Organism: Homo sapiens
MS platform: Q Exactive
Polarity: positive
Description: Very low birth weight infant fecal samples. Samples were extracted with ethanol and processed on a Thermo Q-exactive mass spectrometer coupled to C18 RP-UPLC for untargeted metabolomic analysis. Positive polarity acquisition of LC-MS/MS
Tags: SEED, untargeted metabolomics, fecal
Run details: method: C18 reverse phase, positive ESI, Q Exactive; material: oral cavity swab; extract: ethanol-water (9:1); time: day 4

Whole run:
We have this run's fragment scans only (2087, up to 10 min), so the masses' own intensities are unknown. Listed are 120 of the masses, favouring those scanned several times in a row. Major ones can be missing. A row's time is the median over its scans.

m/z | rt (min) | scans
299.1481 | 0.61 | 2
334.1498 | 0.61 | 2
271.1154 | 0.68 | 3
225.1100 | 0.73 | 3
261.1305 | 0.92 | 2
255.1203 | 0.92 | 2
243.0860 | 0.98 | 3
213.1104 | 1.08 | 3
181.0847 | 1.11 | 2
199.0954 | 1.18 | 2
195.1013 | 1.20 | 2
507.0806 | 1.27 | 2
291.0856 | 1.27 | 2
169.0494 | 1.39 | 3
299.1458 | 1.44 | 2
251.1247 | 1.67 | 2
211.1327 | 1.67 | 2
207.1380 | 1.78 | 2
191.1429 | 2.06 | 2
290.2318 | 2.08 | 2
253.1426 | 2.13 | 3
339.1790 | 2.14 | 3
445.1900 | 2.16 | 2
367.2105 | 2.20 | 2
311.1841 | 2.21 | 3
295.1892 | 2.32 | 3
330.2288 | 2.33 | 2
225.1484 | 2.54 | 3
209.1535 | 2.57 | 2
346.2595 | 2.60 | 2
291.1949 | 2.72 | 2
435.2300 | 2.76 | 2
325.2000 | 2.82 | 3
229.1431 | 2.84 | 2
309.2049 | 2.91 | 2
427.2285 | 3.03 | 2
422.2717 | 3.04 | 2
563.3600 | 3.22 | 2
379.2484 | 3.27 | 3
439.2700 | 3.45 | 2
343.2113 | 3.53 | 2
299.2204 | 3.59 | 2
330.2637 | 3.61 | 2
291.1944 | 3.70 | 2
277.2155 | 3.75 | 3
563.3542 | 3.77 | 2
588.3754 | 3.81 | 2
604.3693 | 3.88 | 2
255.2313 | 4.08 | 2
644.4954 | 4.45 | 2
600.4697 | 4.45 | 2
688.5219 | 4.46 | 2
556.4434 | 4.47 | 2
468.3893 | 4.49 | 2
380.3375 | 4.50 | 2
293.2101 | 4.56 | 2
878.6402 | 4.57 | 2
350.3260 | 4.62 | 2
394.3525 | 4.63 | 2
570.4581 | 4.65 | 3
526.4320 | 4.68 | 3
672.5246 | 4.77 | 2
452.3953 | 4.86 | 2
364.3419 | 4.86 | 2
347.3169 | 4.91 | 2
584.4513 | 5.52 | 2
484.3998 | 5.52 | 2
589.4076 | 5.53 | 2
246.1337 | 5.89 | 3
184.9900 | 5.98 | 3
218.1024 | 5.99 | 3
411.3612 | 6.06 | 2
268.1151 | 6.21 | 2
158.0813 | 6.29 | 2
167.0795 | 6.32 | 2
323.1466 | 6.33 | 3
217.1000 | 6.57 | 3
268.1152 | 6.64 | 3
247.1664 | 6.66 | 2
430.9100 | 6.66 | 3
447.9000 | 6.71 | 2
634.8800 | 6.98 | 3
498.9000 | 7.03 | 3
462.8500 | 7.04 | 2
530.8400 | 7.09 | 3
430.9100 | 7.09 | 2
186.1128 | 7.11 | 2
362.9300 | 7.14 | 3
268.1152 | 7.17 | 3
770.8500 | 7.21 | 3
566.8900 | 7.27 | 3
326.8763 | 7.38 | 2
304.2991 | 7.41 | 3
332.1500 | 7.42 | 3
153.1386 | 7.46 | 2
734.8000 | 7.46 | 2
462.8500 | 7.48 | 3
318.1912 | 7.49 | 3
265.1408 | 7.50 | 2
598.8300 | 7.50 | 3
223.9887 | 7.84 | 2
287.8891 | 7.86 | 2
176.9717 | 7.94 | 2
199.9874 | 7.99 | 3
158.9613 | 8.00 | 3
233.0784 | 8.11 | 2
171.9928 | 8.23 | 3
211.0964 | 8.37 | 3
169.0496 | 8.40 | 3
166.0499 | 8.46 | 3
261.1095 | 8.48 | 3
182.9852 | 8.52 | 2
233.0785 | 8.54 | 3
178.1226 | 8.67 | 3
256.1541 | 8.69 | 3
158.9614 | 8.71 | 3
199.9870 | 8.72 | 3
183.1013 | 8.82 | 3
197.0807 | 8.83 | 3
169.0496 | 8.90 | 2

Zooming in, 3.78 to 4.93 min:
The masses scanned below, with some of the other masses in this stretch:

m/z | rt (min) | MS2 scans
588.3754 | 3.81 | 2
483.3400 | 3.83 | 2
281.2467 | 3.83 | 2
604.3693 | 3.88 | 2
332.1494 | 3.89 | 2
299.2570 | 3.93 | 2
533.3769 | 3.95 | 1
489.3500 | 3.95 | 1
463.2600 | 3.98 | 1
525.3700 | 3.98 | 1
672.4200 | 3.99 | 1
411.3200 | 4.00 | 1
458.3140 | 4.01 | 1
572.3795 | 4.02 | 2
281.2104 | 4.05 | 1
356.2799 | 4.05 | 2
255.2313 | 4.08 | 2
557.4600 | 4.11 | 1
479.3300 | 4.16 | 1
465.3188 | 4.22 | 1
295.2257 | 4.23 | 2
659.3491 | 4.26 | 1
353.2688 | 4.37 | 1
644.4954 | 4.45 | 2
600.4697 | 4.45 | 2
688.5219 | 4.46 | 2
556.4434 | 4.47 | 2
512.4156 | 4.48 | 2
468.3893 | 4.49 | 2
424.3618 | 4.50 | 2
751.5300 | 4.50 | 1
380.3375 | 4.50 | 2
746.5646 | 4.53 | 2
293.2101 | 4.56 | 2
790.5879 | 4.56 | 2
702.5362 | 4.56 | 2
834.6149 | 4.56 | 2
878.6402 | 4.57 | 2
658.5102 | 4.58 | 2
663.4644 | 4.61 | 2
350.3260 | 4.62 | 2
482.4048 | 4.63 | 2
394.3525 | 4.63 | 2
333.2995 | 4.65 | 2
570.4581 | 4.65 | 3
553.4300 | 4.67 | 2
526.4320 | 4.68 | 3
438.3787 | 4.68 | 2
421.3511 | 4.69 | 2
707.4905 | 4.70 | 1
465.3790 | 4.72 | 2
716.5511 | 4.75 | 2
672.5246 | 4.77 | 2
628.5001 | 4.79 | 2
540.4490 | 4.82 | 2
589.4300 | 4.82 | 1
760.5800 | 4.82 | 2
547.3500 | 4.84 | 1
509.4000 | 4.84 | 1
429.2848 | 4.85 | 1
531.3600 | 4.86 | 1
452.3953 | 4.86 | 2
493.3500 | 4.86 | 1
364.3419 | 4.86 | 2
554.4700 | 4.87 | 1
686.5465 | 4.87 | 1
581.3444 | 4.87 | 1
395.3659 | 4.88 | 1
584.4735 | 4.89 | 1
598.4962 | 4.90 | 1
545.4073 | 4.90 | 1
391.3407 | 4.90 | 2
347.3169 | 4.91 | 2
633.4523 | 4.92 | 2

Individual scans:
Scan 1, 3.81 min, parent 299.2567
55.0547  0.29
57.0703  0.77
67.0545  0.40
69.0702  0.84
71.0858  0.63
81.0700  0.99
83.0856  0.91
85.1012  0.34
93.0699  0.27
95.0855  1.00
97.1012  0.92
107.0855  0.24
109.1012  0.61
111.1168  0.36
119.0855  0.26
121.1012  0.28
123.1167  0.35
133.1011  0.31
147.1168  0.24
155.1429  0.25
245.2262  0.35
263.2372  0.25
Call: Assigned product ions: 97.1012 C7H13+, 95.0855 C7H11+, 81.0700 C6H9+. Composition C18H35O3+; not identified further. Estimated probability 1.00. Likely class: Fatty Acyls.

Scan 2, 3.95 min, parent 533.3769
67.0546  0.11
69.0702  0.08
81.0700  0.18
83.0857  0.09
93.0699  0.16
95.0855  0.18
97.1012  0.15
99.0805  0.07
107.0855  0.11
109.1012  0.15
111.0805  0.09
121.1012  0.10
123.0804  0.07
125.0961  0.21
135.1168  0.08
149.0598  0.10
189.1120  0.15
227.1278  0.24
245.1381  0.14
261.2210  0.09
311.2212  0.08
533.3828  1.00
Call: Ion C30H54NaO6+, likely [M+Na]+ of C30H54O6; structure open. Another ion of the same compound would help confirm this. Estimated probability 0.77.

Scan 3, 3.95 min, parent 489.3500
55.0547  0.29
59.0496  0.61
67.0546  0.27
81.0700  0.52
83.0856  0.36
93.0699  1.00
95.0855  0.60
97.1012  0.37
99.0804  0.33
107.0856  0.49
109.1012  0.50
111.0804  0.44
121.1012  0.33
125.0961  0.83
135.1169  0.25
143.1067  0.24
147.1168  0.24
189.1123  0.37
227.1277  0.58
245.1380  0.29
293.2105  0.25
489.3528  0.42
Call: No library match. Formula: undetermined. Small ions: 109.1012 C8H13+, 95.0855 C7H11+, 93.0699 C7H9+, 81.0700 C6H9+, 59.0496 C3H7O+.

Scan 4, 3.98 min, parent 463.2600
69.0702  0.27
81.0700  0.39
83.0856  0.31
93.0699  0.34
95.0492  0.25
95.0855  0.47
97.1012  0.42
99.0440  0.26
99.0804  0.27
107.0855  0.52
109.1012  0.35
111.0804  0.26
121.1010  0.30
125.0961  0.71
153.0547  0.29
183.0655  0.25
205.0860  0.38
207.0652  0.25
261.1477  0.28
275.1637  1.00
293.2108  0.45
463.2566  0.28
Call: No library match. Tentative formulas, best first: C26H40O5P+ 0.20. Small ions: 109.1012 C8H13+, 107.0855 C8H11+, 97.1012 C7H13+, 95.0855 C7H11+, 81.0700 C6H9+.

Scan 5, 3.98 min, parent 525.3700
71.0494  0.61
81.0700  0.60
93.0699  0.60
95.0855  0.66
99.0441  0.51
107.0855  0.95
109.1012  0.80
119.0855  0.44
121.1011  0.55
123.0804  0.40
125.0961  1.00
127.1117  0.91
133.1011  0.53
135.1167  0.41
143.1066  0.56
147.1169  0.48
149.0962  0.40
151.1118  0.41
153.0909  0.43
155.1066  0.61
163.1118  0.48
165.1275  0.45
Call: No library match. Tentative formulas, best first: C37H49O2+ 0.26. Small ions: 109.1012 C8H13+, 107.0855 C8H11+, 95.0855 C7H11+, 93.0699 C7H9+, 81.0700 C6H9+.

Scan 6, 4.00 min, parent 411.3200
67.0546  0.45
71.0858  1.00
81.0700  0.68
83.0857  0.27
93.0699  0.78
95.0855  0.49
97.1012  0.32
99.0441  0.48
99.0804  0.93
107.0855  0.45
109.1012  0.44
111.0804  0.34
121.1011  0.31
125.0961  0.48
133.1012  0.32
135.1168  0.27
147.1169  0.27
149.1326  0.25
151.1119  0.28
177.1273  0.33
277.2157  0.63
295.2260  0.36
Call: Ion C23H43N2O4+, likely [M+H]+ of C23H42N2O4; structure open. A better scan would help confirm this. Estimated probability 0.72.

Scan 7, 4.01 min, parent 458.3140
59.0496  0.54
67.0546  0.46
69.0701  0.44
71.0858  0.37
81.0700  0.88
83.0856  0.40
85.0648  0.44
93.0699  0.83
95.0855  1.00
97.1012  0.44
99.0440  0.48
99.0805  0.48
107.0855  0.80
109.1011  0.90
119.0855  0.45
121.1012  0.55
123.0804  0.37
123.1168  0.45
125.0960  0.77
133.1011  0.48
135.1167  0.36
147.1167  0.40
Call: Ion formula probably C24H44NO7+. A better scan would help confirm this. Estimated probability 0.80.

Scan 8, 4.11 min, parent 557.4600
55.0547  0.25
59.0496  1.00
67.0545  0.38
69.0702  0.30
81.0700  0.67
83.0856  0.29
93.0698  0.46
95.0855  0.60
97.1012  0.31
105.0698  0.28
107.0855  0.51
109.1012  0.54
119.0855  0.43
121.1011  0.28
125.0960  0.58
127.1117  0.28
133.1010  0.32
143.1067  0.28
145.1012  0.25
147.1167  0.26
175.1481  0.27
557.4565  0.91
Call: Ion formula probably C36H61O4+. A better scan would help confirm this. Estimated probability 0.85.

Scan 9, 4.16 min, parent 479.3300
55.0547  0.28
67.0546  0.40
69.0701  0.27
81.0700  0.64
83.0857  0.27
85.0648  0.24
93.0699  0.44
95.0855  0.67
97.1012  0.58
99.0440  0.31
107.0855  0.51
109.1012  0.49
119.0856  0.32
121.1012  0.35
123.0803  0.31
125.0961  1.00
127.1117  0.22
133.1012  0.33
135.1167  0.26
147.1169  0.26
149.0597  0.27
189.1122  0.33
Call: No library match. Formula: undetermined. Small ions: 109.1012 C8H13+, 107.0855 C8H11+, 97.1012 C7H13+, 95.0855 C7H11+, 81.0700 C6H9+.

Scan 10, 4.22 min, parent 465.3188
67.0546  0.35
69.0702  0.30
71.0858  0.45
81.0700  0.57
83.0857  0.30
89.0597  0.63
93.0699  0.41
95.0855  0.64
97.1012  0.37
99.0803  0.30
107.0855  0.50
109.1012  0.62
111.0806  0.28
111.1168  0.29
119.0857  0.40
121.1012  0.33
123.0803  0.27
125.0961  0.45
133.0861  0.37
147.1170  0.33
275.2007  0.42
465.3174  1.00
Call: Assigned product ions: 109.1012 C8H13+, 107.0855 C8H11+, 95.0855 C7H11+, 81.0700 C6H9+. Ion formula probably C27H45O6+. Estimated probability 0.57.

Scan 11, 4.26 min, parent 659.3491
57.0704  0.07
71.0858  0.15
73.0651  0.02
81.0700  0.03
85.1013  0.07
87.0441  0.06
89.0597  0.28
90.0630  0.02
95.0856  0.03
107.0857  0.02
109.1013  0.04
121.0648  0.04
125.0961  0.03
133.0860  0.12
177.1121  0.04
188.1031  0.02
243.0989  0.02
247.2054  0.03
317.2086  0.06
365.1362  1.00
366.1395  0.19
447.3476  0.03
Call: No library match. Formula: undetermined. Small ions: 89.0597 C4H9O2+, 87.0441 C4H7O2+, 85.1013 C6H13+, 71.0858 C5H11+, 57.0704 C4H9+.

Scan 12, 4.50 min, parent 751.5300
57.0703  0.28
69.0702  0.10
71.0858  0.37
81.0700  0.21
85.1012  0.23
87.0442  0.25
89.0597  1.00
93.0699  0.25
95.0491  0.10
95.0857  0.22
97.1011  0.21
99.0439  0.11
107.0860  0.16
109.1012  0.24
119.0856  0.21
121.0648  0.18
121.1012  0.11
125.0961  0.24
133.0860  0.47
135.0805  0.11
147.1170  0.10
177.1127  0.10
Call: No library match. Tentative formulas, best first: C43H75O10+ 0.08. Small ions: 93.0699 C7H9+, 89.0597 C4H9O2+, 87.0442 C4H7O2+, 71.0858 C5H11+, 57.0703 C4H9+.

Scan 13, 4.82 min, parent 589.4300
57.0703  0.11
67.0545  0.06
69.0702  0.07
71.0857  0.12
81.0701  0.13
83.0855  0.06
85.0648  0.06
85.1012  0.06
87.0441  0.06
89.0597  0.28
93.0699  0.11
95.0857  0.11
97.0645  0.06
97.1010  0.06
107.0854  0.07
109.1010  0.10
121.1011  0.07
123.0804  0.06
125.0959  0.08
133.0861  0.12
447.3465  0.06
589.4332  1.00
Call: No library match. Tentative formulas, best first: C32H61O9+ 0.46. Small ions: 95.0857 C7H11+, 93.0699 C7H9+, 89.0597 C4H9O2+, 81.0701 C6H9+, 71.0857 C5H11+.

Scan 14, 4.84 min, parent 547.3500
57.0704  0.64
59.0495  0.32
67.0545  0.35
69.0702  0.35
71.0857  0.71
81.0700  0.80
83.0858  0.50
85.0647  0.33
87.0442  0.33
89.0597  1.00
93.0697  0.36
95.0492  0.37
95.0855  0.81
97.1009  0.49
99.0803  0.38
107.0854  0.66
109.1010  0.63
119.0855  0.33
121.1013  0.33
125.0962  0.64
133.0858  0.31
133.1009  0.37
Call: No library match. Tentative formulas, best first: C28H51O10+ 0.14; C27H52N2O7P+ 0.08. Small ions: 107.0854 C8H11+, 95.0855 C7H11+, 89.0597 C4H9O2+, 81.0700 C6H9+, 71.0857 C5H11+.

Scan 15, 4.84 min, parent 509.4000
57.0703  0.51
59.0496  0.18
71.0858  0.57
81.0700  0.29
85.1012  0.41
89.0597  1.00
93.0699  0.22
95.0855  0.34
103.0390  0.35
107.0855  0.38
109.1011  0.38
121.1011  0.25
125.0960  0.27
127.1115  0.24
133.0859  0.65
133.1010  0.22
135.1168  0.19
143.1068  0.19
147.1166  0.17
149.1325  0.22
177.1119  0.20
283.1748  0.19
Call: Ion C27H57O8+, likely [M+H]+ of C27H56O8; structure open. A better scan would help confirm this. Estimated probability 0.75.
Chance of each structure for C27H56O8 [M+H]+:
- CCCCCCCCCCCCCOCCOCCOCCOCCOCCOCCOCCO 0.25
- CC(C)CCCCCCCCCCOCCOCCOCCOCCOCCOCCOCCO 0.07
- other 0.68

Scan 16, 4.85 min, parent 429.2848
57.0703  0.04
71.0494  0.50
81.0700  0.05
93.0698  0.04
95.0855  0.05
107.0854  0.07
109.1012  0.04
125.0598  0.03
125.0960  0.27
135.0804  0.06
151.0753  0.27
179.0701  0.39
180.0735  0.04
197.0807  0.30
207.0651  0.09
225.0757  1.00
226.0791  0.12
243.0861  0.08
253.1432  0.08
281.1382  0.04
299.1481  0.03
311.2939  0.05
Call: Fragments: 225.0757 C11H13O5+, 71.0494 C4H7O+. Ion C23H41O7+, likely [M+H]+ of C23H40O7; structure open. Estimated probability 0.89.

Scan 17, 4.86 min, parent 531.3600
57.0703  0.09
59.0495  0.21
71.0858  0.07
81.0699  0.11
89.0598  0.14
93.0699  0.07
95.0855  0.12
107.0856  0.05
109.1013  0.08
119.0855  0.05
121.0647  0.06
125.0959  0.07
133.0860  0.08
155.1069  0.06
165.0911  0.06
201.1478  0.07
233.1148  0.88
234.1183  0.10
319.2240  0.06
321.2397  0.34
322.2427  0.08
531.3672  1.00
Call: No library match. Formula: undetermined. Small ions: 95.0855 C7H11+, 89.0598 C4H9O2+, 81.0699 C6H9+, 59.0495 C3H7O+, 57.0703 C4H9+.

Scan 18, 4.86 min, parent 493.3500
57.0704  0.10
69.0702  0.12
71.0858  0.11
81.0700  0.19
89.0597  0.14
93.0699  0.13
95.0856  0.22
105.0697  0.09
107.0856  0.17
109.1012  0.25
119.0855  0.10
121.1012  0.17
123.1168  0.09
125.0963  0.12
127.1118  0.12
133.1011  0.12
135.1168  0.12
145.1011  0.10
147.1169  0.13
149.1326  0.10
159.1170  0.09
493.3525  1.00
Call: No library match. Tentative formulas, best first: C29H49O6+ 0.41. Small ions: 109.1012 C8H13+, 107.0856 C8H11+, 95.0856 C7H11+, 89.0597 C4H9O2+, 81.0700 C6H9+.

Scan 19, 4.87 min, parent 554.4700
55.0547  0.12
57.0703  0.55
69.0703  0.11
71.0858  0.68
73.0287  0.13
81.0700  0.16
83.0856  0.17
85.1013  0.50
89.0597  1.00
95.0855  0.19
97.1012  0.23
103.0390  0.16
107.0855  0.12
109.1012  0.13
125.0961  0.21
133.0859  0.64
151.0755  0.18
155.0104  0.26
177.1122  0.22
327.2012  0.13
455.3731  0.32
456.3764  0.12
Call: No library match. Formula: undetermined. Small ions: 97.1012 C7H13+, 89.0597 C4H9O2+, 85.1013 C6H13+, 71.0858 C5H11+, 57.0703 C4H9+.

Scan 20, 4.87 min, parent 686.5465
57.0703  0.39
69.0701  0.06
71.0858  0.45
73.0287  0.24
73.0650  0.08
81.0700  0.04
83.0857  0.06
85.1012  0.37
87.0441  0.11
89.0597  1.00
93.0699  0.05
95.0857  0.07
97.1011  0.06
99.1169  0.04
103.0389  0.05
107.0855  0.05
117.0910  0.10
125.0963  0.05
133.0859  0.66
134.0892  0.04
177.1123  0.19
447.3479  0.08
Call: Tentatively CCCCCCCCCCCCCCCOCCOCCOCCOCCOCCOCCOCCOCCOCCOCCO or a related isomer (C35H72O11, [M+NH4]+). Estimated probability 0.53. Likely class: Organooxygen compounds.
Chance of each structure for C35H72O11 [M+NH4]+:
- CCCCCCCCCCCCCCCOCCOCCOCCOCCOCCOCCOCCOCCOCCOCCO 0.40
- other 0.60

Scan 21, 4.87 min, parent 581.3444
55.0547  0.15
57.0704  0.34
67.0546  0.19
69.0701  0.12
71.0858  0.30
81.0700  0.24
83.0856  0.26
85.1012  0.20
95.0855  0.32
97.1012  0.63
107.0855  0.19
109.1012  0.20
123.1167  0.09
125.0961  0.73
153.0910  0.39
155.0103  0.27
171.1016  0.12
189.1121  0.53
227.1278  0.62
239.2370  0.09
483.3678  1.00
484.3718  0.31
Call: Fragments: 483.3678 C28H51O6+, 227.1278 C12H19O4+, 189.1121 C9H17O4+, 97.1012 C7H13+. Likely the lipid PA 25:1;O2 (C28H53O10P, [M+H]+). Estimated probability 0.85.

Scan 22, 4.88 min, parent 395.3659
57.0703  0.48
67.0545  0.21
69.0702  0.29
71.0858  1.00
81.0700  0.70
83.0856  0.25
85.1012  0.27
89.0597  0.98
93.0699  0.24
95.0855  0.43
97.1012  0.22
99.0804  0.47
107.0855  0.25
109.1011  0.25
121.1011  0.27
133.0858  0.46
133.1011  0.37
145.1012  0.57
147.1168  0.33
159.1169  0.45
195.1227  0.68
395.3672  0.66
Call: Fragment formulas: 159.1169 C12H15+, 145.1012 C11H13+, 95.0855 C7H11+, 81.0700 C6H9+, 71.0858 C5H11+, 57.0703 C4H9+. Ion formula probably C29H47+. Estimated probability 0.57.

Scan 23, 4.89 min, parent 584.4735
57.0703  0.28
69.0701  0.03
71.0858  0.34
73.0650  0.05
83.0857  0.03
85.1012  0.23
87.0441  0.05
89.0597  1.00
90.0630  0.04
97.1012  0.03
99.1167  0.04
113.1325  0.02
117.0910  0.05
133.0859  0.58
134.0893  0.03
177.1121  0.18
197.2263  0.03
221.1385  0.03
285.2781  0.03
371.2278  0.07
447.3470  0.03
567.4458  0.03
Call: Tentatively CCCCCCCCCCCCCCOCCOCCOCCOCCOCCOCCOCCOCCO or a related isomer (C30H62O9, [M+NH4]+). Estimated probability 0.51. Likely class: Organooxygen compounds.

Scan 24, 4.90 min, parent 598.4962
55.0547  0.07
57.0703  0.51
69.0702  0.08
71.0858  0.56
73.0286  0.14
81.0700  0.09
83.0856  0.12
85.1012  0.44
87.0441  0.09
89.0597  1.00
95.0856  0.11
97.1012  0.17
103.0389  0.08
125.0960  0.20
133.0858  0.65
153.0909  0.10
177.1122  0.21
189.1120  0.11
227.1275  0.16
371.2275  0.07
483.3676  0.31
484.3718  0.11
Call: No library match. Formula: undetermined. Small ions: 97.1012 C7H13+, 89.0597 C4H9O2+, 85.1012 C6H13+, 71.0858 C5H11+, 57.0703 C4H9+.

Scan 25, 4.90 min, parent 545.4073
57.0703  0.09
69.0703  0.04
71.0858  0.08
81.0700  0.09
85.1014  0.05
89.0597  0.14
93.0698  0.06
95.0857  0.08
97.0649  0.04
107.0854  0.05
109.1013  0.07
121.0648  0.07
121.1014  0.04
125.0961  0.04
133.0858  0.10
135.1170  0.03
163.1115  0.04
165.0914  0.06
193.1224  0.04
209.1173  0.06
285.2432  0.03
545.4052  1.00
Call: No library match. Tentative formulas, best first: C30H57O8+ 0.15. Small ions: 95.0857 C7H11+, 89.0597 C4H9O2+, 81.0700 C6H9+, 71.0858 C5H11+, 57.0703 C4H9+.

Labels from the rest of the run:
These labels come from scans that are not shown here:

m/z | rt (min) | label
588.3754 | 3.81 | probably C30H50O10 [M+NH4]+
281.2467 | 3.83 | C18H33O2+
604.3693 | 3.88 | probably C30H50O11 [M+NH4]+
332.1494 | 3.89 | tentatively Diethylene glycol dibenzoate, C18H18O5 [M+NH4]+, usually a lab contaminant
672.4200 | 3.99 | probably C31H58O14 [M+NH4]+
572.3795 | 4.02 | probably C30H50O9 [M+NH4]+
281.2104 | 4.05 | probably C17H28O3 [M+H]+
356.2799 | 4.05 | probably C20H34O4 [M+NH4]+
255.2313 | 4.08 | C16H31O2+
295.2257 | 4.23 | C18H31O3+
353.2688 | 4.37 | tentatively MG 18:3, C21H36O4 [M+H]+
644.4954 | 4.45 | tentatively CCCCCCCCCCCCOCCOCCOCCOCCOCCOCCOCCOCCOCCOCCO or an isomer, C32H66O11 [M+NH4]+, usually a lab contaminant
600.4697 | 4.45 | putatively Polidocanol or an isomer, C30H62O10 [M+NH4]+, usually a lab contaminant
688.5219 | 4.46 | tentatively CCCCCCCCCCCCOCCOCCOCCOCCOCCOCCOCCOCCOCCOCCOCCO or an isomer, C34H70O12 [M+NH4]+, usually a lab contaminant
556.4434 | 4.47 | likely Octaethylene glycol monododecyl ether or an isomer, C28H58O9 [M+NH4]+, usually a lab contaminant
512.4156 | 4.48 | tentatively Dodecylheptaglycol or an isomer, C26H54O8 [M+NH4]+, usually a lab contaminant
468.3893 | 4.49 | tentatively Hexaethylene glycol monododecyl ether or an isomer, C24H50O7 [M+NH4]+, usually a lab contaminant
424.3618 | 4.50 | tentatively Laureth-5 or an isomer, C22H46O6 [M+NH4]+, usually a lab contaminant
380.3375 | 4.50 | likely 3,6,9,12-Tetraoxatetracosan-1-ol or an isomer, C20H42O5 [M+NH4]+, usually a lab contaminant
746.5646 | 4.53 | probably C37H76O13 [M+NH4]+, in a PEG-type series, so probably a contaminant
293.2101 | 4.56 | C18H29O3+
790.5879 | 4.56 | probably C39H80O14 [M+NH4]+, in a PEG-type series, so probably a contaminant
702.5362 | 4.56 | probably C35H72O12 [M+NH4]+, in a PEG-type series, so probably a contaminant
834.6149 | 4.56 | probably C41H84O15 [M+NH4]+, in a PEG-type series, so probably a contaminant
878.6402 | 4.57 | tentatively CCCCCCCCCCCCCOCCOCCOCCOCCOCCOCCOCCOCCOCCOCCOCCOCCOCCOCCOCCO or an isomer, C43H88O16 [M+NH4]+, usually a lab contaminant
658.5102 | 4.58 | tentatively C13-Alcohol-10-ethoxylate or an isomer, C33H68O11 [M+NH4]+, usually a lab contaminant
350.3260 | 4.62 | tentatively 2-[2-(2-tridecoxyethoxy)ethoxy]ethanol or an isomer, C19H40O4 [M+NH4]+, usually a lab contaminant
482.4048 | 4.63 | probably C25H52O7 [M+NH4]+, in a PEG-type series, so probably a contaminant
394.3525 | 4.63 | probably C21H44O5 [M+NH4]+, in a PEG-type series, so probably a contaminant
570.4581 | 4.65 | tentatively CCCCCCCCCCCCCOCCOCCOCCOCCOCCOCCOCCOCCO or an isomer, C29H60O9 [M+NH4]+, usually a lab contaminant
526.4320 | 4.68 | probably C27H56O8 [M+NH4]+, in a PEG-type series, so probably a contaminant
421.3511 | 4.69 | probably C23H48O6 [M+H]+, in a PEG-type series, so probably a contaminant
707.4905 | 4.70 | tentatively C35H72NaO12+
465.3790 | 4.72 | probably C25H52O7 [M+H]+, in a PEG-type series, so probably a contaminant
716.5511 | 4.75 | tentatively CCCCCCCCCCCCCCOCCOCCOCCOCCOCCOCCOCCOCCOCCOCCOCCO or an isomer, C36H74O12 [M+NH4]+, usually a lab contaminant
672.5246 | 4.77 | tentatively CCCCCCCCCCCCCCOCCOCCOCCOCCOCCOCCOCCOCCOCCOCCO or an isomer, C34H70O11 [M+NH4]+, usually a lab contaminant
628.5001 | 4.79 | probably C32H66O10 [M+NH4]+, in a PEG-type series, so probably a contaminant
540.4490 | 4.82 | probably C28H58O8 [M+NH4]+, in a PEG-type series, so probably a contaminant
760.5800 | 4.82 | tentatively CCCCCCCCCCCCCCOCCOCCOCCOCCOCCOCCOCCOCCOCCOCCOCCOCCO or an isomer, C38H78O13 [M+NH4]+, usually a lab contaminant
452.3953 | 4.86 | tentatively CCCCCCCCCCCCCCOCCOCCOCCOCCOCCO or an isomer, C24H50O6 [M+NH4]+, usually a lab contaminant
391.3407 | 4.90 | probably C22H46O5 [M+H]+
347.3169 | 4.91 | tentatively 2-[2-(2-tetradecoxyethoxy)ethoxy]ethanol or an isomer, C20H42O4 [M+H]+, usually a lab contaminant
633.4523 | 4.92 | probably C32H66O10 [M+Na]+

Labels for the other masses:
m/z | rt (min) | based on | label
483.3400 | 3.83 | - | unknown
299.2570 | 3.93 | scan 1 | C18H35O3+
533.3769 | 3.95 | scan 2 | probably C30H54O6 [M+Na]+
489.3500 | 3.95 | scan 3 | unknown
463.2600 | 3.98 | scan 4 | unknown
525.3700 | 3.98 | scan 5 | unknown
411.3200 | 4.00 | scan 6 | probably C23H42N2O4 [M+H]+
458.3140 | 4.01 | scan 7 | tentatively C24H44NO7+
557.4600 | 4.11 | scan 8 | tentatively C36H61O4+
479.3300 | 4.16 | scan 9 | unknown
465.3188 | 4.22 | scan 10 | tentatively C27H45O6+
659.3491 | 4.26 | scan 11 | unknown
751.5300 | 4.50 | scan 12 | unknown
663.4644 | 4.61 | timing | probably [M+Na]+ of the molecule that gives 658.5102 (tentatively C13-Alcohol-10-ethoxylate or an isomer), usually a lab contaminant
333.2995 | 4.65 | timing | probably [M+H]+ of the molecule that gives 350.3260 (tentatively 2-[2-(2-tridecoxyethoxy)ethoxy]ethanol or an isomer), usually a lab contaminant
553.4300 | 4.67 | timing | probably [M+H]+ of the molecule that gives 570.4581 (tentatively CCCCCCCCCCCCCOCCOCCOCCOCCOCCOCCOCCOCCO or an isomer), usually a lab contaminant
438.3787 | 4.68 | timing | probably [M+NH4]+ of the molecule that gives 421.3511 (C23H48O6), in a PEG-type series, so probably a contaminant
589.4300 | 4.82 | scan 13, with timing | probably [M+Na]+ of the molecule that gives 584.4735 (tentatively CCCCCCCCCCCCCCOCCOCCOCCOCCOCCOCCOCCOCCO or an isomer), usually a lab contaminant
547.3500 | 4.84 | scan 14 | unknown
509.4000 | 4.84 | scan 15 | probably C27H56O8 [M+H]+, in a PEG-type series, so probably a contaminant
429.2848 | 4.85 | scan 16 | probably C23H40O7 [M+H]+
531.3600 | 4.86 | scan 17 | unknown
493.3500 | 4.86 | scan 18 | unknown
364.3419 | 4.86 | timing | probably [M+NH4]+ of the molecule that gives 347.3169 (tentatively 2-[2-(2-tetradecoxyethoxy)ethoxy]ethanol or an isomer), usually a lab contaminant
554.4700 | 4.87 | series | probably a PEG-type polymer or detergent, one of a series with steps of C2H4O
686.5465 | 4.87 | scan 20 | tentatively CCCCCCCCCCCCCCCOCCOCCOCCOCCOCCOCCOCCOCCOCCOCCO or an isomer, C35H72O11 [M+NH4]+, usually a lab contaminant
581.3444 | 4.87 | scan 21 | likely PA 25:1;O2, C28H53O10P [M+H]+
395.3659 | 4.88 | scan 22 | tentatively C29H47+
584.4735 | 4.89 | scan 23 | tentatively CCCCCCCCCCCCCCOCCOCCOCCOCCOCCOCCOCCOCCO or an isomer, C30H62O9 [M+NH4]+, usually a lab contaminant
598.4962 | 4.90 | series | probably a PEG-type polymer or detergent, one of a series with steps of C2H4O
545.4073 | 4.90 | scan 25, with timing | probably [M+Na]+ of the molecule that gives 540.4490 (C28H58O8), in a PEG-type series, so probably a contaminant

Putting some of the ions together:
- At 4.58 min, 2 masses probably come from one molecule, tentatively C13-Alcohol-10-ethoxylate or an isomer (C33H68O11), usually a lab contaminant: 658.5102 [M+NH4]+ and 663.4644 [M+Na]+.
- At 4.62 min, 2 masses probably come from one molecule, tentatively 2-[2-(2-tridecoxyethoxy)ethoxy]ethanol or an isomer (C19H40O4), usually a lab contaminant: 350.3260 [M+NH4]+ and 333.2995 [M+H]+.
- At 4.65 min, 2 masses probably come from one molecule, tentatively CCCCCCCCCCCCCOCCOCCOCCOCCOCCOCCOCCOCCO or an isomer (C29H60O9), usually a lab contaminant: 570.4581 [M+NH4]+ and 553.4300 [M+H]+.
- At 4.69 min, 2 masses probably come from one molecule, C23H48O6, in a PEG-type series, so probably a contaminant: 421.3511 [M+H]+ and 438.3787 [M+NH4]+.
- At 4.82 min, 2 masses probably come from one molecule, C28H58O8, in a PEG-type series, so probably a contaminant: 540.4490 [M+NH4]+ and 545.4073 [M+Na]+.
- At 4.89 min, 2 masses probably come from one molecule, tentatively CCCCCCCCCCCCCCOCCOCCOCCOCCOCCOCCOCCOCCO or an isomer (C30H62O9), usually a lab contaminant: 584.4735 [M+NH4]+ and 589.4300 [M+Na]+.
- At 4.91 min, 2 masses probably come from one molecule, tentatively 2-[2-(2-tetradecoxyethoxy)ethoxy]ethanol or an isomer (C20H42O4), usually a lab contaminant: 347.3169 [M+H]+ and 364.3419 [M+NH4]+.